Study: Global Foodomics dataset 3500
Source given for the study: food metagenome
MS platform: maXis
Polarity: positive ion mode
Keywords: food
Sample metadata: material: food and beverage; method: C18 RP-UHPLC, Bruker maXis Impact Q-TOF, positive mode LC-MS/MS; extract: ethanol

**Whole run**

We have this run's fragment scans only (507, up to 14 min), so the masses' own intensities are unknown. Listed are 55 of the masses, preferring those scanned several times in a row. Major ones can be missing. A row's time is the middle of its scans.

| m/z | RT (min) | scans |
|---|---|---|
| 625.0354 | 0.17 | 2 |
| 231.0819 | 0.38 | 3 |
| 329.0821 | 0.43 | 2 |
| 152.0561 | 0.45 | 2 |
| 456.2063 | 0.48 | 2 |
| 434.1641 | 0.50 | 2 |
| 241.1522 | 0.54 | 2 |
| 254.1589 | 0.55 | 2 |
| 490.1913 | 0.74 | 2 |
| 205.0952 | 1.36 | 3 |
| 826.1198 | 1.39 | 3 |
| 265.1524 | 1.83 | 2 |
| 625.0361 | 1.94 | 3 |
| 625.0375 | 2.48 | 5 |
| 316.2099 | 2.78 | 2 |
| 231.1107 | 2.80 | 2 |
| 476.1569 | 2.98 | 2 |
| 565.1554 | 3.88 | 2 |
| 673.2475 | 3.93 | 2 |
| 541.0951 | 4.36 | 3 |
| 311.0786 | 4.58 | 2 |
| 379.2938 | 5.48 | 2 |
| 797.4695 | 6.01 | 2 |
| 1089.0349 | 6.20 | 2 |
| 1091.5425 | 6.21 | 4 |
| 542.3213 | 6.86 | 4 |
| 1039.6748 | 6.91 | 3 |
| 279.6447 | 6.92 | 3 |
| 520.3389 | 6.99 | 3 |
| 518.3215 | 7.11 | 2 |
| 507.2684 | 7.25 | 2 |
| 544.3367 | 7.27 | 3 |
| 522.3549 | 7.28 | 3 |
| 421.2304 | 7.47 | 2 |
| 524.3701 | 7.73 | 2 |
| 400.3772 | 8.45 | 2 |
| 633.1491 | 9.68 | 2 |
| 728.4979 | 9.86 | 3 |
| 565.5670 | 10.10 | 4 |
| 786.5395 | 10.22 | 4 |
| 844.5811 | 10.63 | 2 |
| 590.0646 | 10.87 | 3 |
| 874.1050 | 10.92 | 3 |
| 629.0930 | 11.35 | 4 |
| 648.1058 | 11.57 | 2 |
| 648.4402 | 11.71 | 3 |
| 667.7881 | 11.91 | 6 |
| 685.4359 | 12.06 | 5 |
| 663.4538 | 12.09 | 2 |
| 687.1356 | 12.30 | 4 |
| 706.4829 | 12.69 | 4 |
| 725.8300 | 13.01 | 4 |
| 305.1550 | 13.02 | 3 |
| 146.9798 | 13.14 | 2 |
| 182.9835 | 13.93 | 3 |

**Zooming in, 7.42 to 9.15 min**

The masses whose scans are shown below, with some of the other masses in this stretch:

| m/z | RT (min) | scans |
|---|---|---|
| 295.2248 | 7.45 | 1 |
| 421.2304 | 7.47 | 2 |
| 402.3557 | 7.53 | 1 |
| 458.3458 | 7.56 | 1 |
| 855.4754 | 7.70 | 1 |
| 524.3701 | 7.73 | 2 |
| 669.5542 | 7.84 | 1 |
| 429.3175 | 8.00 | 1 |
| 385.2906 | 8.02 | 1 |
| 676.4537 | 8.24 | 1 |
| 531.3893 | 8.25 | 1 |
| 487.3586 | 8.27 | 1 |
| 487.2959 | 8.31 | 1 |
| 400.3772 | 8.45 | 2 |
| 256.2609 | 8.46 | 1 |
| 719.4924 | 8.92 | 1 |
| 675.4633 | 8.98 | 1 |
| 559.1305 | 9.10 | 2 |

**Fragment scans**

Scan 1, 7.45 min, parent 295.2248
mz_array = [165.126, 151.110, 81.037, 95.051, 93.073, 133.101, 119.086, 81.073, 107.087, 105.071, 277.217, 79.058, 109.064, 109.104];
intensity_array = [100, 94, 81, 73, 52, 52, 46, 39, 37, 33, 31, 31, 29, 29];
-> Ion formula C18H31O3+; adduct and structure open. This scan alone may not settle the call. Some main peaks are unassigned, so the spectrum may be mixed.

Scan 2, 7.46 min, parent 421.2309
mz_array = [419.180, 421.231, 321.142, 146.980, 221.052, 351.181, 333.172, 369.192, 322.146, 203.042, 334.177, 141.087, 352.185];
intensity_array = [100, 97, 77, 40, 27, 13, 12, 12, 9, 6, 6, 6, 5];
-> Ion formula C18H39NaO7P+; adduct and structure open. (p = 0.95). Class: Organic phosphoric acids and derivatives. This scan alone may not settle the call.
Peak formulas, by exact mass: 141.087 C6H14NaO2+ | 146.980 C2H5NaO4P+ | 203.042 C6H13NaO4P+ | 321.142 C12H27NaO6P+ | 421.231 precursor

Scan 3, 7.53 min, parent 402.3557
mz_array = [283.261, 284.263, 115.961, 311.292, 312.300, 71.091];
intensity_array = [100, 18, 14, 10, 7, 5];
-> Tentative composition C23H48NO4+. (p = 0.80).
Peak formulas, by exact mass: 283.261 C18H35O2+ | 311.292 C20H39O2+ (loss of C3H9NO2)

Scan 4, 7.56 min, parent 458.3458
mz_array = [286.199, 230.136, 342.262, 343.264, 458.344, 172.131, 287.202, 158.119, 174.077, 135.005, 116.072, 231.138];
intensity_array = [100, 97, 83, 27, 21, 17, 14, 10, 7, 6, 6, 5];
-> Ion formula C25H48NO6+; adduct and structure open. (p = 0.93). Class: Benzene and substituted derivatives. This scan alone may not settle the call.
Peak formulas, by exact mass: 158.119 C8H16NO2+ | 172.131 C9H18NO2+ | 174.077 C7H12NO4+ | 230.136 C11H20NO4+ | 286.199 C15H28NO4+ | 342.262 C19H36NO4+ | 458.344 precursor

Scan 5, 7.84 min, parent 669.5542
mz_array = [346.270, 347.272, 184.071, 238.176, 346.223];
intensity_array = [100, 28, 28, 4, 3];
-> Tentative composition C40H74N2NaO4+. (p = 0.76)

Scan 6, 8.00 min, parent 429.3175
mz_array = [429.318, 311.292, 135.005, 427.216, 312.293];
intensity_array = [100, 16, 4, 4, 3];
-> C24H45O6+; most likely C24H44O6 as [M+H]+. No structure assigned. This scan alone may not settle the call. (p = 0.85).
Chance of each structure for C24H44O6 [M+H]+: CCCCCC=CCC=CCCCCCCCC(=O)OCC(O)COCC(O)CO (in silico), p=0.14 | CCCCCC=CCC=CCCCCCCCC(=O)OCC(CO)OCC(O)CO, p=0.09 | not listed, p=0.77
Peak formulas, by exact mass: 311.292 C20H39O2+ | 429.318 precursor

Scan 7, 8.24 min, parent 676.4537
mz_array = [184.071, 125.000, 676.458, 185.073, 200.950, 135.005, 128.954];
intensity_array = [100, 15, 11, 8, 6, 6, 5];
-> C35H67NO9P+; most likely C35H66NO9P as [M+H]+. No structure assigned. (p = 0.83). Class: Glycerophospholipids.
Peak formulas, by exact mass: 125.000 C2H6O4P+ | 184.071 C5H15NO4P+ | 676.458 precursor

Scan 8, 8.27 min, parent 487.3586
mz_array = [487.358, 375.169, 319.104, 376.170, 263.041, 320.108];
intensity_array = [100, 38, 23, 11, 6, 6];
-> Tentative composition C25H52NaO7+. This ion alone may not settle the call.

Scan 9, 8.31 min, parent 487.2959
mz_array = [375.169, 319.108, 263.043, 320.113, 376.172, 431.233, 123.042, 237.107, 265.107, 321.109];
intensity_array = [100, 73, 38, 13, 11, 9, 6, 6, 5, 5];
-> [M+H]+ of C29H43O4P; best candidate, uncertain: CC(C)(C)c1cc2c(c(C(C)(C)C)c1)OP(=O)(O)Oc1c(cc(C(C)(C)C)cc1C(C)(C)C)C2. (p = 0.57). Class: Organic phosphoric acids and derivatives.
Chance of each structure for C29H43O4P [M+H]+: CC(C)(C)c1cc2c(c(C(C)(C)C)c1)OP(=O)(O)Oc1c(cc(C(C)(C)C)cc1C(C)(C)C)C2, p=0.57 | not listed, p=0.43
Peak formulas, by exact mass: 263.043 C13H12O4P+ | 319.108 C17H20O4P+ | 375.169 C21H28O4P+ | 431.233 C25H36O4P+ (loss of C4H8)

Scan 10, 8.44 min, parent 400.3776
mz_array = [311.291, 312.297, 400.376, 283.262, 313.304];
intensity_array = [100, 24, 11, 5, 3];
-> Tentative composition C24H50NO3+. (p = 0.86).
Chance of each structure for C24H50NO3 [M]+: 2-hydroxyethyl-dimethyl-(2-octadecanoyloxyethyl)azanium, CCCCCCCCCCCCCCCCCC(=O)OCC[N+](C)(C)CCO, p=0.45 | not listed, p=0.55
Peak formulas, by exact mass: 283.262 C18H35O2+ | 311.291 C20H39O2+ (loss of C4H11NO) | 400.376 precursor

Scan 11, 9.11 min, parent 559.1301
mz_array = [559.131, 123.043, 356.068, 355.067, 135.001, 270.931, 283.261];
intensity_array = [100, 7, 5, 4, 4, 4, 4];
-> Likely siloxane background ion. This scan alone may not settle the call. (p = 0.93)

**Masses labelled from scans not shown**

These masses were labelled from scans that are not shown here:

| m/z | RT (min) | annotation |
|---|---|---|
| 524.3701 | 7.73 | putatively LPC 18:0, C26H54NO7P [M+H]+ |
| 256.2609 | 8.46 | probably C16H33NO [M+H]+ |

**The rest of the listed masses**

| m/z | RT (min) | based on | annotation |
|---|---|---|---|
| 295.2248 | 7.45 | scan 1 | probably C18H31O3+ (the spectrum may be mixed) |
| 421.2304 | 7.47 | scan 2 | probably C18H39NaO7P+ |
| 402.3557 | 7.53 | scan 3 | tentatively C23H48NO4+ |
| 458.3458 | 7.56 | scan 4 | probably C25H48NO6+ |
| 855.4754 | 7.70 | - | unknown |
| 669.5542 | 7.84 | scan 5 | tentatively C40H74N2NaO4+ |
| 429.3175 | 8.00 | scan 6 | probably C24H44O6 [M+H]+ |
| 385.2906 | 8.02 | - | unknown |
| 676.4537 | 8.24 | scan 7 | probably C35H66NO9P [M+H]+ |
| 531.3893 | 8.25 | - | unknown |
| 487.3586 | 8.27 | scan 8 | tentatively C25H52NaO7+ |
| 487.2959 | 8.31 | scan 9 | tentatively CC(C)(C)c1cc2c(c(C(C)(C)C)c1)OP(=O)(O)Oc1c(cc(C(C)(C)C)cc1C(C)(C)C)C2, C29H43O4P [M+H]+, usually a lab contaminant |
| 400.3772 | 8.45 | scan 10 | tentatively C24H50NO3+ |
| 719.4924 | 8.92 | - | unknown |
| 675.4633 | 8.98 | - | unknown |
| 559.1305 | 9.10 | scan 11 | probably a siloxane background ion |